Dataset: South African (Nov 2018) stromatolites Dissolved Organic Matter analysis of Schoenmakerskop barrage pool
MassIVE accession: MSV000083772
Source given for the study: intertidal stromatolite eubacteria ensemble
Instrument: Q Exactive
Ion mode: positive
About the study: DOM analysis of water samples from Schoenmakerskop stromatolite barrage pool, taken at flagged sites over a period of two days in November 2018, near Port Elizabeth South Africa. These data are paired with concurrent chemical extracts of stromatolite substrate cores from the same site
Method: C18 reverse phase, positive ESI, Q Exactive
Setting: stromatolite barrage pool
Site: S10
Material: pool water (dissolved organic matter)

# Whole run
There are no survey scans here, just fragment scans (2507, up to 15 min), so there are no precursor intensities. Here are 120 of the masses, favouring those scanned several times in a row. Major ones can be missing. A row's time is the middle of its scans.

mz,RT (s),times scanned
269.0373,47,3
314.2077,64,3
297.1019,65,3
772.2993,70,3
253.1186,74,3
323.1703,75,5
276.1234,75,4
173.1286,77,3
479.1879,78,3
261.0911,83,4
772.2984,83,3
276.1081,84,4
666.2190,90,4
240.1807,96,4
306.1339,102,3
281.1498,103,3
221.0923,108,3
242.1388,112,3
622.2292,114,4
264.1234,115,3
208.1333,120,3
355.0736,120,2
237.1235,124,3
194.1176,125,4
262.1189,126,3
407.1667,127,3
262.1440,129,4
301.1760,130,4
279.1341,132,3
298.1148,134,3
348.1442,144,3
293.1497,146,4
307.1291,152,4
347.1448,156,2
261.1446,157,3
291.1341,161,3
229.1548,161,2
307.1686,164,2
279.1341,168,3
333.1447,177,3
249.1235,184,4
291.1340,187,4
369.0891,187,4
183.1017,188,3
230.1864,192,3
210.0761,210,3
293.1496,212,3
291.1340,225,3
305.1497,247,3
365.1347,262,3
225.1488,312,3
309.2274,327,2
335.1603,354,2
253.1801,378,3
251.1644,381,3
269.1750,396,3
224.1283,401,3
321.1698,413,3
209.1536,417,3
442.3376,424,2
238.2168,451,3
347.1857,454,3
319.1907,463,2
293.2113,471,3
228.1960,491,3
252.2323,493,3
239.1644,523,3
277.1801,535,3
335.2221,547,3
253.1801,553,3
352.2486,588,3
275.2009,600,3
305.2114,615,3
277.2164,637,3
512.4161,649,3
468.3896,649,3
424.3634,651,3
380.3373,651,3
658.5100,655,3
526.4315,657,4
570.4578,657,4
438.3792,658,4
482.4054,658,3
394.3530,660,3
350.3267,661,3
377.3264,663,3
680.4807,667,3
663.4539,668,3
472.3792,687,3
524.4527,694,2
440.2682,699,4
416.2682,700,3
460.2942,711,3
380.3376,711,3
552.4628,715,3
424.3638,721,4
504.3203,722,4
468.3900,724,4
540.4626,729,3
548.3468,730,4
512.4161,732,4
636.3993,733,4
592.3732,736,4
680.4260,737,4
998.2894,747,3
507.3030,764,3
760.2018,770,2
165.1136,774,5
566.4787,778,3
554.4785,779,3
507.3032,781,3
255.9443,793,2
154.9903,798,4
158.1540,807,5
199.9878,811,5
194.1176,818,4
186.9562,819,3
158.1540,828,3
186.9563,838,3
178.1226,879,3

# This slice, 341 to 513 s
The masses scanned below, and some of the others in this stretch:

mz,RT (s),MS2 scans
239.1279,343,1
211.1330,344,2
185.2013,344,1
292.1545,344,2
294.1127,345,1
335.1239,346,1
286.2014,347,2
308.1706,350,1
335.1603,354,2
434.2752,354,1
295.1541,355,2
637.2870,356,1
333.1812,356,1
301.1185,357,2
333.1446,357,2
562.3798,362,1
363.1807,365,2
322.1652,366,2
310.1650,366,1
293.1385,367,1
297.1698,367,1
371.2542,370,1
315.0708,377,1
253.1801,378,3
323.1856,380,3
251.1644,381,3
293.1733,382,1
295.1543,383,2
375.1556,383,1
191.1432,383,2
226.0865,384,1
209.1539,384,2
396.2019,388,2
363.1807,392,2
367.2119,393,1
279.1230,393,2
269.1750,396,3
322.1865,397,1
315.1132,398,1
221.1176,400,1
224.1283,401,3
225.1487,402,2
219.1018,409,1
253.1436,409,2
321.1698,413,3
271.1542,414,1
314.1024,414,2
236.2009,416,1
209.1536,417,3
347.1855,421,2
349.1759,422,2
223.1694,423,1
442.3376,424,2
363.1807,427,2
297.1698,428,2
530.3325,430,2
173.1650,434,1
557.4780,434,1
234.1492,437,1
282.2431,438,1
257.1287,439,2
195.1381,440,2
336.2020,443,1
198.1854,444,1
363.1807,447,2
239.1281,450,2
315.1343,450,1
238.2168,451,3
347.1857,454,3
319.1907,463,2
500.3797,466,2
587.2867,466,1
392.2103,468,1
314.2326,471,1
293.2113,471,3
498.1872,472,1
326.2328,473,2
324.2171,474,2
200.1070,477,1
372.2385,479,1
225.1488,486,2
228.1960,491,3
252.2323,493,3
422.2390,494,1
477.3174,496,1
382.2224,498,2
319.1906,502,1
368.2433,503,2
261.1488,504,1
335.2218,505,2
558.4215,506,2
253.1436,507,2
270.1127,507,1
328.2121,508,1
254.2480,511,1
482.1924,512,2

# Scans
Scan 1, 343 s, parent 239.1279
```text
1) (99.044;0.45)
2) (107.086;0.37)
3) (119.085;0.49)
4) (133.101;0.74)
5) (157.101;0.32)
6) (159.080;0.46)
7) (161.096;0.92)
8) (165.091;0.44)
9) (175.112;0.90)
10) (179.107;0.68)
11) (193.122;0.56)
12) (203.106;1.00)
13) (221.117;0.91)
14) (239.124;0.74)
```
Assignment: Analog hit: artemisinin | CC1CCC2C(C)C(=O)OC3OC4(C)CCC1C32OO4 | [M+H-H2O]+ | delta -26.0157 | -C2H2. That gives C13H19O4+. The formula is firmer than the structure.
Fragment ions:
- 99.044: C5H7O2+ (loss of C8H12O2)
- 107.086: C8H11+ (loss of C5H8O4)
- 119.085: C9H11+ (loss of C4H8O4)
- 133.101: C10H13+ (loss of C3H6O4)
- 157.101: C12H13+
- 159.080: C11H11O+
- 161.096: C11H13O+ (loss of C2H6O3)
- 165.091: C10H13O2+ (loss of C3H6O2)
- 175.112: C12H15O+ (loss of CH2O2 + H2O)
- 179.107: C11H15O2+ (loss of C2H4O2)
- 193.122: C12H17O2+ (loss of CH2O2)
- 203.106: C13H15O2+ (loss of 2 H2O)
- 221.117: C13H17O3+ (loss of H2O)

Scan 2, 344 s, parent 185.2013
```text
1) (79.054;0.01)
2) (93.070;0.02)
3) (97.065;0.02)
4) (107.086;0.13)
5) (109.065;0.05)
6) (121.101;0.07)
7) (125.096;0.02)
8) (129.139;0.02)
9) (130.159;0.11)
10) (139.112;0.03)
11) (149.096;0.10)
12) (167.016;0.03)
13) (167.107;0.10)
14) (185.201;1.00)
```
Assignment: Mass differences fit C4H8 to 129.139. Small ions: 130.159 C8H20N+, 129.139 C7H17N2+.

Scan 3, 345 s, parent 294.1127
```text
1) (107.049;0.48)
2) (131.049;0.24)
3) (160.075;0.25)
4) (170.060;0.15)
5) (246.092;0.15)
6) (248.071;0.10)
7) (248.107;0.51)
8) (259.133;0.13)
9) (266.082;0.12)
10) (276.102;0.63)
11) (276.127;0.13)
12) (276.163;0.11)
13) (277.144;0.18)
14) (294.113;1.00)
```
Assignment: Composition C18H16NO3+; not identified further.
Fragment ions:
- 107.049: C7H7O+ (loss of C11H9NO2)
- 131.049: C9H7O+ (loss of C9H9NO2)
- 160.075: C10H10NO+ (loss of C8H6O2)
- 170.060: C11H8NO+ (loss of C7H8O2)
- 246.092: C17H12NO+ (loss of CH4O2)
- 248.071: C16H10NO2+ (loss of C2H6O)
- 248.107: C17H14NO+ (loss of CH2O2)
- 266.082: C16H12NO3+ (loss of C2H4)
- 276.102: C18H14NO2+ (loss of H2O)
- 294.113: C18H16NO3+ (precursor)
Ranked candidates for C18H15NO3 [M+H]+:
- O=C(Cc1ccc(O)cc1)C(=O)Cc1c[nH]c2ccccc12 (in silico) 0.16
- none of these 0.84

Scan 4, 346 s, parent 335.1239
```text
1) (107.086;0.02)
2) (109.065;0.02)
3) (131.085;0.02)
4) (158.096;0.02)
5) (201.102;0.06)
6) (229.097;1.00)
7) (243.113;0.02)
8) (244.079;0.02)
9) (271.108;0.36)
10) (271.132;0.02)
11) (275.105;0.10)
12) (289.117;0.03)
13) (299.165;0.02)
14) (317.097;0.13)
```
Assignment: Ion formula probably C16H19N2O6+.
Fragment ions:
- 201.102: C12H13N2O+ (loss of C4H6O5)
- 229.097: C13H13N2O2+ (loss of C3H6O4)
- 271.108: C15H15N2O3+ (loss of CH2O2 + H2O)

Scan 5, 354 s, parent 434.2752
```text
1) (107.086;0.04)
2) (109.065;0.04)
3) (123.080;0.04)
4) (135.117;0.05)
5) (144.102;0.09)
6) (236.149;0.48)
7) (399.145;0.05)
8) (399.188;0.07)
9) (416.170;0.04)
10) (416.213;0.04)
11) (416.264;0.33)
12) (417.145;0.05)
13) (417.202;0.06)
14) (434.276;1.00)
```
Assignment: Level 4: C21H39NO8 | [M+H]+.
Fragment ions:
- 107.086: C8H11+
- 109.065: C7H9O+
- 123.080: C8H11O+
- 135.117: C10H15+
- 144.102: C7H14NO2+
- 236.149: C10H22NO5+ (loss of C11H18O3)
- 416.264: C21H38NO7+ (loss of H2O)
- 434.276: C21H40NO8+ (precursor)

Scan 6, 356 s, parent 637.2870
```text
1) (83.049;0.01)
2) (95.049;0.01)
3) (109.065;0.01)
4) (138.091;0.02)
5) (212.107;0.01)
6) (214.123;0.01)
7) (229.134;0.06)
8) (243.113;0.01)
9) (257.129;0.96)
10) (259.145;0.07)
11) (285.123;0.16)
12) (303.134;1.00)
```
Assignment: Best formula C36H39F3N2O5 as [M+H]+; not identified further.
Fragment ions:
- 257.129: C15H17N2O2+
- 285.123: C16H17N2O3+
- 303.134: C16H19N2O4+

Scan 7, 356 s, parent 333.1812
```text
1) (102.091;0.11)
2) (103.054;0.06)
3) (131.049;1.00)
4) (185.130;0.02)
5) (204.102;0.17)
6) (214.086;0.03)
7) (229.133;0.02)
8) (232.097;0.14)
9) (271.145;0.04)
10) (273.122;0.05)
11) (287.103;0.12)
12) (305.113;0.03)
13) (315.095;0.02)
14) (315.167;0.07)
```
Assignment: Likely formula C18H24N2O4 ([M+H]+, ion C18H25N2O4+).
Fragment ions:
- 102.091: C5H12NO+
- 103.054: C8H7+
- 131.049: C9H7O+
- 204.102: C12H14NO2+ (loss of C6H11NO2)
- 232.097: C13H14NO3+ (loss of C5H11NO)
- 271.145: C16H19N2O2+ (loss of C2H6O2)
- 273.122: C15H17N2O3+ (loss of C3H8O)

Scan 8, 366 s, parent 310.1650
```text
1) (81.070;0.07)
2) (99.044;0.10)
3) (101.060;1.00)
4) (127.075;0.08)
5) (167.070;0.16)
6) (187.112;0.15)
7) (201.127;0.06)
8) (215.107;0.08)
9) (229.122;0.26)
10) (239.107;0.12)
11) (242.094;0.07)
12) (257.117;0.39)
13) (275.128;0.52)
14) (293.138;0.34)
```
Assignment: Composition C16H24NO5+; not identified further.
Fragment ions:
- 81.070: C6H9+
- 99.044: C5H7O2+
- 101.060: C5H9O2+
- 127.075: C7H11O2+ (loss of C9H13NO3)
- 167.070: C9H11O3+ (loss of C7H13NO2)
- 187.112: C13H15O+ (loss of C3H9NO4)
- 201.127: C14H17O+ (loss of C2H7NO4)
- 215.107: C14H15O2+
- 229.122: C15H17O2+
- 239.107: C16H15O2+
- 257.117: C16H17O3+ (loss of 2 H2O + NH3)
- 275.128: C16H19O4+ (loss of H2O + NH3)
- 293.138: C16H21O5+ (loss of NH3)

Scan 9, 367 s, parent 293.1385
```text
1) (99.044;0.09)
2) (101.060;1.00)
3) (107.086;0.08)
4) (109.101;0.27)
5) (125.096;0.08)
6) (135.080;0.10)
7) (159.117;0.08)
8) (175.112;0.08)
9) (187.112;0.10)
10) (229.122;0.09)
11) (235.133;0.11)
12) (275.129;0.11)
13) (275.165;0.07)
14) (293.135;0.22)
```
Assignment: Composition C16H21O5+; not identified further.
Fragment ions:
- 99.044: C5H7O2+ (loss of C11H14O3)
- 101.060: C5H9O2+ (loss of C11H12O3)
- 107.086: C8H11+ (loss of C8H10O5)
- 109.101: C8H13+ (loss of C8H8O5)
- 125.096: C8H13O+ (loss of C8H8O4)
- 135.080: C9H11O+ (loss of C7H10O4)
- 159.117: C12H15+ (loss of C4H6O5)
- 175.112: C12H15O+ (loss of C4H6O4)
- 187.112: C13H15O+ (loss of C3H6O4)
- 229.122: C15H17O2+ (loss of CH2O2 + H2O)
- 235.133: C14H19O3+ (loss of C2H2O2)
- 293.135: C16H21O5+ (precursor)

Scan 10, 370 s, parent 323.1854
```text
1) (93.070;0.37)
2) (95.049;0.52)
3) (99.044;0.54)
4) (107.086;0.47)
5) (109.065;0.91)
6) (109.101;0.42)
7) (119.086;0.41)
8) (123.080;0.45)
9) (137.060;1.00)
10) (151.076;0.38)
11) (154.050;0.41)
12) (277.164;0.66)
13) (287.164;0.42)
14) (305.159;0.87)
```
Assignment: Mass differences fit 2 H2O to 287.164. Small ions: 151.076 C9H11O2+, 137.060 C8H9O2+, 123.080 C8H11O+, 119.086 C9H11+, 109.101 C8H13+, 109.065 C7H9O+, 107.086 C8H11+, 99.044 C5H7O2+, 95.049 C6H7O+, 93.070 C7H9+.

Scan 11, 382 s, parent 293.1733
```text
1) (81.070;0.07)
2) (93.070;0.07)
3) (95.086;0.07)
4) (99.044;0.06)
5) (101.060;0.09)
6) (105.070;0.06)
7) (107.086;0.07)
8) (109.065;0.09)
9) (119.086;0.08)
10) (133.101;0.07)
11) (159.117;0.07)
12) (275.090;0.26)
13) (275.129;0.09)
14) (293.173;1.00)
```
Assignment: Small ions: 159.117 C12H15+, 133.101 C10H13+, 119.086 C9H11+, 109.065 C7H9O+, 107.086 C8H11+, 105.070 C8H9+, 101.060 C5H9O2+, 99.044 C5H7O2+, 95.086 C7H11+, 93.070 C7H9+, 81.070 C6H9+.

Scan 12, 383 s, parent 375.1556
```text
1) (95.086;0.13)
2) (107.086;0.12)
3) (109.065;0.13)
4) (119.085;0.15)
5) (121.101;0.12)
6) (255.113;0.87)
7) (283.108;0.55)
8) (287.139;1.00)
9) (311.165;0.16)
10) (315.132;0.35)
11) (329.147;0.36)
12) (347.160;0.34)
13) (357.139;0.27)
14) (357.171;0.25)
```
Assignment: Ion formula probably C19H23N2O6+.
Fragment ions:
- 95.086: C7H11+
- 107.086: C8H11+
- 109.065: C7H9O+
- 119.085: C9H11+
- 255.113: C15H15N2O2+ (loss of C4H8O4)
- 283.108: C16H15N2O3+ (loss of C3H8O3)
- 287.139: C16H19N2O3+ (loss of C3H4O3)
- 347.160: C18H23N2O5+ (loss of CO)

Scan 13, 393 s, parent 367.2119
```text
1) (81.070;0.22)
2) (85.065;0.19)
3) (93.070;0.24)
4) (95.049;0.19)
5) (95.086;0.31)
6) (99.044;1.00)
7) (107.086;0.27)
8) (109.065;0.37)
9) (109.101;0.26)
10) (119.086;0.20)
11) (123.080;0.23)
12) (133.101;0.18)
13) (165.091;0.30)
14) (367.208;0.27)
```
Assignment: Composition C20H31O6+; not identified further.
Fragment ions:
- 81.070: C6H9+
- 85.065: C5H9O+
- 93.070: C7H9+
- 95.049: C6H7O+
- 95.086: C7H11+
- 99.044: C5H7O2+
- 107.086: C8H11+
- 109.065: C7H9O+
- 109.101: C8H13+
- 119.086: C9H11+
- 123.080: C8H11O+
- 133.101: C10H13+
- 165.091: C10H13O2+
- 367.208: C20H31O6+ (precursor)

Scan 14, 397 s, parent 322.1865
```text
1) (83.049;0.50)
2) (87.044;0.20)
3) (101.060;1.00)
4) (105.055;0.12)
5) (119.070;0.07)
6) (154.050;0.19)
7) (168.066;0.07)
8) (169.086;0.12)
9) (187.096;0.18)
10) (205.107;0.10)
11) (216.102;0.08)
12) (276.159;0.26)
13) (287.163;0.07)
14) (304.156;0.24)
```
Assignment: Likely formula C14H24O7 ([M+NH4]+, ion C14H28NO7+). A better scan would help confirm this.
Fragment ions:
- 83.049: C5H7O+
- 87.044: C4H7O2+
- 101.060: C5H9O2+
- 105.055: C4H9O3+
- 119.070: C5H11O3+
- 154.050: C7H8NO3+
- 168.066: C8H10NO3+
- 169.086: C9H13O3+
- 187.096: C9H15O4+ (loss of C5H13NO3)
- 205.107: C9H17O5+ (loss of C5H11NO2)

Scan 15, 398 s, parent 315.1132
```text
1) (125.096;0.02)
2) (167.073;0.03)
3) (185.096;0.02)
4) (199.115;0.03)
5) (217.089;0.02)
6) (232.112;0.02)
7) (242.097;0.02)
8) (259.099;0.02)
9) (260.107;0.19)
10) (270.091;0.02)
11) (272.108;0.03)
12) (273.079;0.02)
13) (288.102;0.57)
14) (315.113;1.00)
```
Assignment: Likely formula C20H14N2O2 ([M+H]+, ion C20H15N2O2+).
Fragment ions:
- 260.107: C18H14NO+ (loss of C2HNO)
- 272.108: C19H14NO+ (loss of HNCO)
- 288.102: C19H14NO2+ (loss of HCN)
- 315.113: C20H15N2O2+ (precursor)
Ranked candidates for C20H14N2O2 [M+H]+:
- 6-(4-hydroxyphenyl)-1-pyrimidin-5-ylnaphthalen-2-ol, Oc1ccc(-c2ccc3c(-c4cncnc4)c(O)ccc3c2)cc1 0.07
- COc1ccccc1N1C(=O)c2c(ccc3ccccc23)C1C#N 0.05
- 6-(2-hydroxyphenyl)-1-pyrimidin-5-ylnaphthalen-2-ol, Oc1ccccc1-c1ccc2c(-c3cncnc3)c(O)ccc2c1 0.03
- 6-(3-hydroxyphenyl)-1-pyrimidin-5-ylnaphthalen-2-ol, Oc1cccc(-c2ccc3c(-c4cncnc4)c(O)ccc3c2)c1 0.03
- none of these 0.82

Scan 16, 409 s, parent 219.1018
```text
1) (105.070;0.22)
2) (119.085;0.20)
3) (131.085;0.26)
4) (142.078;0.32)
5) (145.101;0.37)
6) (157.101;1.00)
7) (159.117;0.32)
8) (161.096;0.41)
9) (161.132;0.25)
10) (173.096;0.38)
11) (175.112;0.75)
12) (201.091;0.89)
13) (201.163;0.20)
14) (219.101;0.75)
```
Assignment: Composition C13H15O3+; not identified further.
Fragment ions:
- 105.070: C8H9+ (loss of C5H6O3)
- 119.085: C9H11+ (loss of C4H4O3)
- 131.085: C10H11+ (loss of C3H4O3)
- 142.078: C11H10+•
- 145.101: C11H13+ (loss of C2H2O3)
- 157.101: C12H13+ (loss of CH2O3)
- 161.096: C11H13O+ (loss of C2H2O2)
- 173.096: C12H13O+ (loss of CH2O2)
- 175.112: C12H15O+ (loss of CO2)
- 201.091: C13H13O2+ (loss of H2O)
- 219.101: C13H15O3+ (precursor)

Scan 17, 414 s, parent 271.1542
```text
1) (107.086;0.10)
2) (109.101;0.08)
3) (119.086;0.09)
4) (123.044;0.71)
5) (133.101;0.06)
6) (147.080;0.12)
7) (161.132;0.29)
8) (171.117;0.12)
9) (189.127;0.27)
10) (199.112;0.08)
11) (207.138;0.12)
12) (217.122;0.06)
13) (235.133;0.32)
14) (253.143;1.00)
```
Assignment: Composition C14H23O5+; not identified further.
Fragment ions:
- 107.086: C8H11+ (loss of C6H12O5)
- 109.101: C8H13+ (loss of C6H10O5)
- 119.086: C9H11+ (loss of C5H12O5)
- 123.044: C7H7O2+ (loss of C7H16O3)
- 133.101: C10H13+ (loss of C4H10O5)
- 147.080: C10H11O+
- 161.132: C12H17+ (loss of C2H6O5)
- 171.117: C13H15+
- 189.127: C13H17O+
- 199.112: C14H15O+
- 207.138: C13H19O2+ (loss of CH2O2 + H2O)
- 217.122: C14H17O2+ (loss of 3 H2O)
- 235.133: C14H19O3+ (loss of 2 H2O)
- 253.143: C14H21O4+ (loss of H2O)

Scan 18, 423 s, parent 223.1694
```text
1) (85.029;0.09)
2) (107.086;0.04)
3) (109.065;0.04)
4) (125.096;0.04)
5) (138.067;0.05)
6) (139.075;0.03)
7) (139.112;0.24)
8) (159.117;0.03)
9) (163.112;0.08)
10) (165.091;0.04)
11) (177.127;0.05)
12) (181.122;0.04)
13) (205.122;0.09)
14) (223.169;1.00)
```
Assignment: Likely formula C14H22O2 ([M+H]+, ion C14H23O2+).
Fragment ions:
- 85.029: C4H5O2+ (loss of C10H18)
- 107.086: C8H11+ (loss of C6H12O2)
- 109.065: C7H9O+ (loss of C7H14O)
- 125.096: C8H13O+ (loss of C6H10O)
- 138.067: C8H10O2+•
- 139.075: C8H11O2+ (loss of C6H12)
- 139.112: C9H15O+ (loss of C5H8O)
- 159.117: C12H15+
- 163.112: C11H15O+ (loss of C3H8O)
- 165.091: C10H13O2+ (loss of C4H10)
- 177.127: C12H17O+ (loss of C2H6O)
- 181.122: C11H17O2+ (loss of C3H6)
- 223.169: C14H23O2+ (precursor)

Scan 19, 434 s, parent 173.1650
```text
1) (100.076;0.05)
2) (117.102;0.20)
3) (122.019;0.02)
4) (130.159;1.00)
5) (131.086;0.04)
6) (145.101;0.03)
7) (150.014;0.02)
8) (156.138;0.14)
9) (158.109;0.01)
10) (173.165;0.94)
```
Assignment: Likely formula C9H20N2O ([M+H]+, ion C9H21N2O+). Class: Organic carbonic acids and derivatives.
Fragment ions:
- 100.076: C5H10NO+ (loss of C4H11N)
- 117.102: C5H13N2O+ (loss of C4H8)
- 130.159: C8H20N+ (loss of HNCO)
- 156.138: C9H18NO+ (loss of NH3)
- 173.165: C9H21N2O+ (precursor)
Ranked candidates for C9H20N2O [M+H]+:
- 1,1-dibutylurea, CCCCN(CCCC)C(N)=O 0.46
- none of these 0.54

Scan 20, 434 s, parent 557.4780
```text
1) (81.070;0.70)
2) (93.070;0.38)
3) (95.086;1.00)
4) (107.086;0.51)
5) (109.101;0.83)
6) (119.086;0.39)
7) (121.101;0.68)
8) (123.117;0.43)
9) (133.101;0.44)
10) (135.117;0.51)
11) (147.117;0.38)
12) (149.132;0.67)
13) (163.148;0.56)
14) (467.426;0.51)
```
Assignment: Best formula C33H64O6 as [M+H]+; not identified further.
Fragment ions:
- 81.070: C6H9+
- 93.070: C7H9+
- 95.086: C7H11+
- 107.086: C8H11+
- 109.101: C8H13+
- 119.086: C9H11+
- 123.117: C9H15+
- 133.101: C10H13+
- 135.117: C10H15+
- 147.117: C11H15+
- 149.132: C11H17+
- 163.148: C12H19+
- 467.426: C33H55O+

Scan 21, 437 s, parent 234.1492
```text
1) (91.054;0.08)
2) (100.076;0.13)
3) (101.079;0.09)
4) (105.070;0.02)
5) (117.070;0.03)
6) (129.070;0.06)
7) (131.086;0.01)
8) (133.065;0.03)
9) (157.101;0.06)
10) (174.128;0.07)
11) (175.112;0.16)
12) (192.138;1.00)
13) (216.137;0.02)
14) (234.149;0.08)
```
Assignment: Composition C14H20NO2+; not identified further.
Fragment ions:
- 91.054: C7H7+ (loss of C7H13NO2)
- 100.076: C5H10NO+ (loss of C9H10O)
- 129.070: C10H9+ (loss of C4H11NO2)
- 157.101: C12H13+ (loss of C2H7NO2)
- 174.128: C12H16N+ (loss of C2H4O2)
- 175.112: C12H15O+ (loss of C2H5NO)
- 192.138: C12H18NO+ (loss of C2H2O)
- 234.149: C14H20NO2+ (precursor)

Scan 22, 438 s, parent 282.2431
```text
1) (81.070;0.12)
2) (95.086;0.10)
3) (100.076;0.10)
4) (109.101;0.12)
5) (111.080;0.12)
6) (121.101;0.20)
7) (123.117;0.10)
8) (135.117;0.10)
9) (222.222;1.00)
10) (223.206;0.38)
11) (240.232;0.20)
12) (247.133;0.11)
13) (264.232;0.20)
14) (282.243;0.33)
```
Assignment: Composition C17H32NO2+; not identified further.
Fragment ions:
- 81.070: C6H9+
- 95.086: C7H11+ (loss of C10H21NO2)
- 100.076: C5H10NO+ (loss of C12H22O)
- 109.101: C8H13+ (loss of C9H19NO2)
- 111.080: C7H11O+ (loss of C10H21NO)
- 123.117: C9H15+ (loss of C8H17NO2)
- 135.117: C10H15+ (loss of C7H17NO2)
- 222.222: C15H28N+ (loss of C2H4O2)
- 223.206: C15H27O+ (loss of C2H5NO)
- 240.232: C15H30NO+ (loss of C2H2O)
- 264.232: C17H30NO+ (loss of H2O)
- 282.243: C17H32NO2+ (precursor)

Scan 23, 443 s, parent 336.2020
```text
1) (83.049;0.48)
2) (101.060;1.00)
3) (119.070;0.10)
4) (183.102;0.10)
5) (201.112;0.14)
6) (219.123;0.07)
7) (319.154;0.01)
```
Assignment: Composition C15H30NO7+; not identified further.
Fragment ions:
- 83.049: C5H7O+
- 101.060: C5H9O2+
- 119.070: C5H11O3+
- 183.102: C10H15O3+
- 201.112: C10H17O4+ (loss of C5H13NO3)
- 219.123: C10H19O5+ (loss of C5H11NO2)

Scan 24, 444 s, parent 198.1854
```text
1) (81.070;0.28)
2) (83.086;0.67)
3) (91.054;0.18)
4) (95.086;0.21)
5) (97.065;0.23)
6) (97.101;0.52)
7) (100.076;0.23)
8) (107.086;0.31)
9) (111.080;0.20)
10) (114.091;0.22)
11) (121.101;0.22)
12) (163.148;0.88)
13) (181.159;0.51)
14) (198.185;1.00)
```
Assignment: Composition C12H24NO+; not identified further.
Fragment ions:
- 81.070: C6H9+ (loss of C6H15NO)
- 83.086: C6H11+ (loss of C6H13NO)
- 91.054: C7H7+
- 95.086: C7H11+ (loss of C5H13NO)
- 97.065: C6H9O+ (loss of C6H15N)
- 97.101: C7H13+ (loss of C5H11NO)
- 100.076: C5H10NO+ (loss of C7H14)
- 107.086: C8H11+
- 111.080: C7H11O+ (loss of C5H13N)
- 114.091: C6H12NO+ (loss of C6H12)
- 163.148: C12H19+ (loss of H2O + NH3)
- 181.159: C12H21O+ (loss of NH3)
- 198.185: C12H24NO+ (precursor)

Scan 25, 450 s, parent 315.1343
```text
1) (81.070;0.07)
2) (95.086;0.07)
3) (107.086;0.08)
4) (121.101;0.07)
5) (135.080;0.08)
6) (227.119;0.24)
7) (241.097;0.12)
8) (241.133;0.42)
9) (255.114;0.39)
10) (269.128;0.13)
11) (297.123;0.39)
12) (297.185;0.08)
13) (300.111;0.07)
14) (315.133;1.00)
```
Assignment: Composition C17H19N2O4+; not identified further.
Fragment ions:
- 81.070: C6H9+
- 95.086: C7H11+
- 107.086: C8H11+
- 135.080: C9H11O+ (loss of C8H8N2O3)
- 241.097: C14H13N2O2+ (loss of C3H6O2)
- 241.133: C15H17N2O+ (loss of C2H2O3)
- 255.114: C15H15N2O2+ (loss of C2H4O2)
- 269.128: C16H17N2O2+ (loss of CH2O2)
- 297.123: C17H17N2O3+ (loss of H2O)
- 300.111: C16H16N2O4+•
- 315.133: C17H19N2O4+ (precursor)

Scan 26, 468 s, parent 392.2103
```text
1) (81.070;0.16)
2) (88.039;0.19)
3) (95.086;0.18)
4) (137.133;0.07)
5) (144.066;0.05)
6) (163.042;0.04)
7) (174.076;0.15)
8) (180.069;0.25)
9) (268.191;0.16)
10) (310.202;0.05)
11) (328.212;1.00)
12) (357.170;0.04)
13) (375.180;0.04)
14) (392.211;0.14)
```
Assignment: Likely formula C18H33NO6S ([M+H]+, ion C18H34NO6S+).
Fragment ions:
- 81.070: C6H9+
- 88.039: C3H6NO2+
- 95.086: C7H11+
- 137.133: C10H17+
- 144.066: C6H10NO3+
- 163.042: C6H11O3S+
- 174.076: C7H12NO4+
- 180.069: C6H14NO3S+
- 268.191: C15H26NO3+ (loss of C3H8O3S)
- 310.202: C17H28NO4+
- 328.212: C17H30NO5+ (loss of CH4OS)
- 392.211: C18H34NO6S+ (precursor)

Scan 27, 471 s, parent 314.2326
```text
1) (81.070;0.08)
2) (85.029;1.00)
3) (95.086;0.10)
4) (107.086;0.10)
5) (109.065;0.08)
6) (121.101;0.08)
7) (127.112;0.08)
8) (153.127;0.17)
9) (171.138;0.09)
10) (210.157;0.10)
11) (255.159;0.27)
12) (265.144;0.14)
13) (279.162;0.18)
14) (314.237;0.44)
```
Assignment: Composition C17H32NO4+; not identified further. Class: Fatty Acyls.
Fragment ions:
- 81.070: C6H9+
- 85.029: C4H5O2+
- 95.086: C7H11+
- 107.086: C8H11+
- 109.065: C7H9O+
- 127.112: C8H15O+ (loss of C9H17NO3)
- 153.127: C10H17O+ (loss of C7H15NO3)
- 171.138: C10H19O2+ (loss of C7H13NO2)
- 255.159: C14H23O4+ (loss of C3H9N)

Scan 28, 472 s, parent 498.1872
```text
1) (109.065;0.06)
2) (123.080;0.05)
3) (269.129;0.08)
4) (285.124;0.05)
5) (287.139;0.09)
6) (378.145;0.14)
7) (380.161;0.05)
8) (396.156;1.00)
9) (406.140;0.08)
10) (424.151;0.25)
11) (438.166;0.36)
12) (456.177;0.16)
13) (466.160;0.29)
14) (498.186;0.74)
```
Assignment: Likely formula C25H27N3O8 ([M+H]+, ion C25H28N3O8+).
Fragment ions:
- 109.065: C7H9O+
- 123.080: C8H11O+
- 269.129: C16H17N2O2+
- 285.124: C16H17N2O3+
- 287.139: C16H19N2O3+
- 378.145: C21H20N3O4+ (loss of C4H8O4)
- 380.161: C21H22N3O4+ (loss of C4H6O4)
- 396.156: C21H22N3O5+ (loss of C4H6O3)
- 406.140: C22H20N3O5+ (loss of C3H8O3)
- 424.151: C22H22N3O6+ (loss of C3H6O2)
- 438.166: C23H24N3O6+ (loss of C2H4O2)
- 456.177: C23H26N3O7+ (loss of C2H2O)
- 466.160: C24H24N3O7+ (loss of CH4O)
- 498.186: C25H28N3O8+ (precursor)

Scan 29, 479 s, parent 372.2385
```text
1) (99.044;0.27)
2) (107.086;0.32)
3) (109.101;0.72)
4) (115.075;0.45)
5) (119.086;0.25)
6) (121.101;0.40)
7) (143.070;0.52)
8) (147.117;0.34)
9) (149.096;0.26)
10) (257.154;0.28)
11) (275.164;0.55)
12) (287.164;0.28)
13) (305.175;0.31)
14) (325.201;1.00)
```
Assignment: Likely formula C19H30O6 ([M+NH4]+, ion C19H34NO6+).
Fragment ions:
- 99.044: C5H7O2+
- 107.086: C8H11+
- 109.101: C8H13+
- 115.075: C6H11O2+
- 119.086: C9H11+
- 143.070: C7H11O3+
- 147.117: C11H15+
- 149.096: C10H13O+
- 257.154: C17H21O2+
- 275.164: C17H23O3+
- 287.164: C18H23O3+
- 305.175: C18H25O4+
- 325.201: C18H29O5+ (loss of CH5NO)

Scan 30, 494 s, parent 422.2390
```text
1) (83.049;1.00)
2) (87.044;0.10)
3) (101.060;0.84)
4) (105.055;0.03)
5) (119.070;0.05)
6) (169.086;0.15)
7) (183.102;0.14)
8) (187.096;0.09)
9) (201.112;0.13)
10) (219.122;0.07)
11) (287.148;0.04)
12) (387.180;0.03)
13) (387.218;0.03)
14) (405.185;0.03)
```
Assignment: Likely formula C19H32O9 ([M+NH4]+, ion C19H36NO9+).
Fragment ions:
- 83.049: C5H7O+
- 87.044: C4H7O2+
- 101.060: C5H9O2+
- 119.070: C5H11O3+
- 169.086: C9H13O3+
- 183.102: C10H15O3+
- 187.096: C9H15O4+
- 201.112: C10H17O4+
- 219.122: C10H19O5+

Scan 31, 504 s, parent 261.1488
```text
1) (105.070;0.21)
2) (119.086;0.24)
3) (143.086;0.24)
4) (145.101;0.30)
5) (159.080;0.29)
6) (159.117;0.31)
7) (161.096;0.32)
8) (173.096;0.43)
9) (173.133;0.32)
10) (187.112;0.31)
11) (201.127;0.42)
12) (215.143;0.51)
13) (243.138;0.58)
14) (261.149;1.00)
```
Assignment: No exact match. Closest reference: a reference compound, C=C1C(=O)OC2C1CCC(C)C(CCC(=O)O)C2(C)O ([M+H-2H2O]+ 247.1329), shifted by +14.0157 (+CH2). That gives C16H21O3+. Treat the relationship as a lead only.
Fragment ions:
- 105.070: C8H9+ (loss of C8H12O3)
- 119.086: C9H11+ (loss of C7H10O3)
- 143.086: C11H11+ (loss of C5H10O3)
- 145.101: C11H13+ (loss of C5H8O3)
- 159.080: C11H11O+ (loss of C5H10O2)
- 159.117: C12H15+ (loss of C4H6O3)
- 161.096: C11H13O+ (loss of C5H8O2)
- 173.096: C12H13O+ (loss of C4H8O2)
- 173.133: C13H17+ (loss of C3H4O3)
- 187.112: C13H15O+ (loss of C3H6O2)
- 201.127: C14H17O+ (loss of C2H4O2)
- 215.143: C15H19O+ (loss of CH2O2)
- 243.138: C16H19O2+ (loss of H2O)
- 261.149: C16H21O3+ (precursor)

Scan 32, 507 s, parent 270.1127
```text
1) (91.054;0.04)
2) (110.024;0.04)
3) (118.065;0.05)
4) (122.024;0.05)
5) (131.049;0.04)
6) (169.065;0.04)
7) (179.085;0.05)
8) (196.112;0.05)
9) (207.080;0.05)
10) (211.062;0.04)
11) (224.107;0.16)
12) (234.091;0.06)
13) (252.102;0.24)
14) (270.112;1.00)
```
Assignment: Likely formula C16H15NO3 ([M+H]+, ion C16H16NO3+).
Fragment ions:
- 91.054: C7H7+ (loss of C9H9NO3)
- 110.024: C5H4NO2+ (loss of C11H12O)
- 118.065: C8H8N+ (loss of C8H8O3)
- 122.024: C6H4NO2+ (loss of C10H12O)
- 131.049: C9H7O+ (loss of C7H9NO2)
- 169.065: C12H9O+ (loss of C4H7NO2)
- 179.085: C14H11+ (loss of C2H5NO3)
- 196.112: C14H14N+ (loss of C2H2O3)
- 207.080: C15H11O+ (loss of CH5NO2)
- 211.062: C13H9NO2+•
- 224.107: C15H14NO+ (loss of CH2O2)
- 234.091: C16H12NO+ (loss of 2 H2O)
- 252.102: C16H14NO2+ (loss of H2O)
- 270.112: C16H16NO3+ (precursor)

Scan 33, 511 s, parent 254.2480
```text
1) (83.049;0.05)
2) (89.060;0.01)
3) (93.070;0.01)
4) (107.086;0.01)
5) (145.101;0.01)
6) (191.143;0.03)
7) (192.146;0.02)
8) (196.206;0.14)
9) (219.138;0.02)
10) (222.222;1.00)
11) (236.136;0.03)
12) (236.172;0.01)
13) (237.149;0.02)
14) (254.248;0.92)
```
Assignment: Composition C16H32NO+; not identified further.
Fragment ions:
- 83.049: C5H7O+ (loss of C11H25N)
- 196.206: C13H26N+ (loss of C3H6O)
- 222.222: C15H28N+ (loss of CH4O)
- 254.248: C16H32NO+ (precursor)

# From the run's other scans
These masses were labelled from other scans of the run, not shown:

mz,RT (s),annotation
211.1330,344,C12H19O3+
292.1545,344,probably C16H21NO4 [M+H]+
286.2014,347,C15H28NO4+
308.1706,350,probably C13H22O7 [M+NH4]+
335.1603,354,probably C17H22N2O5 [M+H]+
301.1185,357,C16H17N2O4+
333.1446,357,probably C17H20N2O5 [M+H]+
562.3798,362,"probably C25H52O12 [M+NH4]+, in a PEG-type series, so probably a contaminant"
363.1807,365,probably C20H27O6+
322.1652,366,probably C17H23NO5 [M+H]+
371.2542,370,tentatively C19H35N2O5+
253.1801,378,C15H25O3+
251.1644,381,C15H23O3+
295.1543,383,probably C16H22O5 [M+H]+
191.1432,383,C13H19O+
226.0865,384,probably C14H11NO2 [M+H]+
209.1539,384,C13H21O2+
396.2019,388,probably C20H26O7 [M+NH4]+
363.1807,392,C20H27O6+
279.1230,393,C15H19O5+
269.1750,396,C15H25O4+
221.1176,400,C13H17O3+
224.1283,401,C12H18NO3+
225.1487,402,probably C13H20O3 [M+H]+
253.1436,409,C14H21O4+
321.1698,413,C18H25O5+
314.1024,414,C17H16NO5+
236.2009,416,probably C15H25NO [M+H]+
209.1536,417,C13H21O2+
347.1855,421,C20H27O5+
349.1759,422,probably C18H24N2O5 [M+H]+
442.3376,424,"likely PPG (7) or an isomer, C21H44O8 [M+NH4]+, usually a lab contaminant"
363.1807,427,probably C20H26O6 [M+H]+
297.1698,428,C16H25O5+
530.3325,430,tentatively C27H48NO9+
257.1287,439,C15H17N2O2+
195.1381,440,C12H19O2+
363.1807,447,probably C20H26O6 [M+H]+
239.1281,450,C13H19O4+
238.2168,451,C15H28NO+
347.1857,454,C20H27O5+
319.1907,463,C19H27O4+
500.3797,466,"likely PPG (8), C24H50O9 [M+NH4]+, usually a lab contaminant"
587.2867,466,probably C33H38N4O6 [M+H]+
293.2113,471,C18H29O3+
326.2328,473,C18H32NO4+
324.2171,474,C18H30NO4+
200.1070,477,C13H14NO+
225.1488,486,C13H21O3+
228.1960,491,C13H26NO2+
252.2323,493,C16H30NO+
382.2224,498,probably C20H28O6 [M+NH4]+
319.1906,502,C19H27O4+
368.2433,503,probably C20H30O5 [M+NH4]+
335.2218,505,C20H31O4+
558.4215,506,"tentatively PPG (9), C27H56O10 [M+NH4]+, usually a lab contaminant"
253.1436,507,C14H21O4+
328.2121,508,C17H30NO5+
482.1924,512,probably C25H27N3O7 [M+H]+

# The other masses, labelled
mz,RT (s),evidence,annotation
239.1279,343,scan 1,C13H19O4+
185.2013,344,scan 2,no label
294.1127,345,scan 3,C18H16NO3+
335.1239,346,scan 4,tentatively C16H19N2O6+
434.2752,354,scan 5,probably C21H39NO8 [M+H]+
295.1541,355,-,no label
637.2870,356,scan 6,probably C36H39F3N2O5 [M+H]+
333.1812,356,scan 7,probably C18H24N2O4 [M+H]+
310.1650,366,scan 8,C16H24NO5+
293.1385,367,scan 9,C16H21O5+
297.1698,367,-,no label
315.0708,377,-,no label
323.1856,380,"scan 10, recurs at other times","no label (perhaps background, or a peak's tail)"
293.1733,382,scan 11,no label
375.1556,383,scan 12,tentatively C19H23N2O6+
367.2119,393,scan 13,C20H31O6+
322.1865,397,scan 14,probably C14H24O7 [M+NH4]+
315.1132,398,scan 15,probably C20H14N2O2 [M+H]+
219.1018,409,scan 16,C13H15O3+
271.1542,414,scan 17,C14H23O5+
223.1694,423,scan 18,probably C14H22O2 [M+H]+
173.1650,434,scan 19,probably C9H20N2O [M+H]+
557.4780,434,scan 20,probably C33H64O6 [M+H]+
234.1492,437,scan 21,C14H20NO2+
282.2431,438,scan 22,C17H32NO2+
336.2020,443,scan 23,C15H30NO7+
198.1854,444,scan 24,C12H24NO+
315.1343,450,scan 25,C17H19N2O4+
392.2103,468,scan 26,probably C18H33NO6S [M+H]+
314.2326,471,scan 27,C17H32NO4+
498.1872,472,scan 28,probably C25H27N3O8 [M+H]+
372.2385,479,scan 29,probably C19H30O6 [M+NH4]+
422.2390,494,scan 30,probably C19H32O9 [M+NH4]+
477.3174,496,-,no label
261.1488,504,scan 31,C16H21O3+
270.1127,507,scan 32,probably C16H15NO3 [M+H]+
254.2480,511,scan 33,C16H32NO+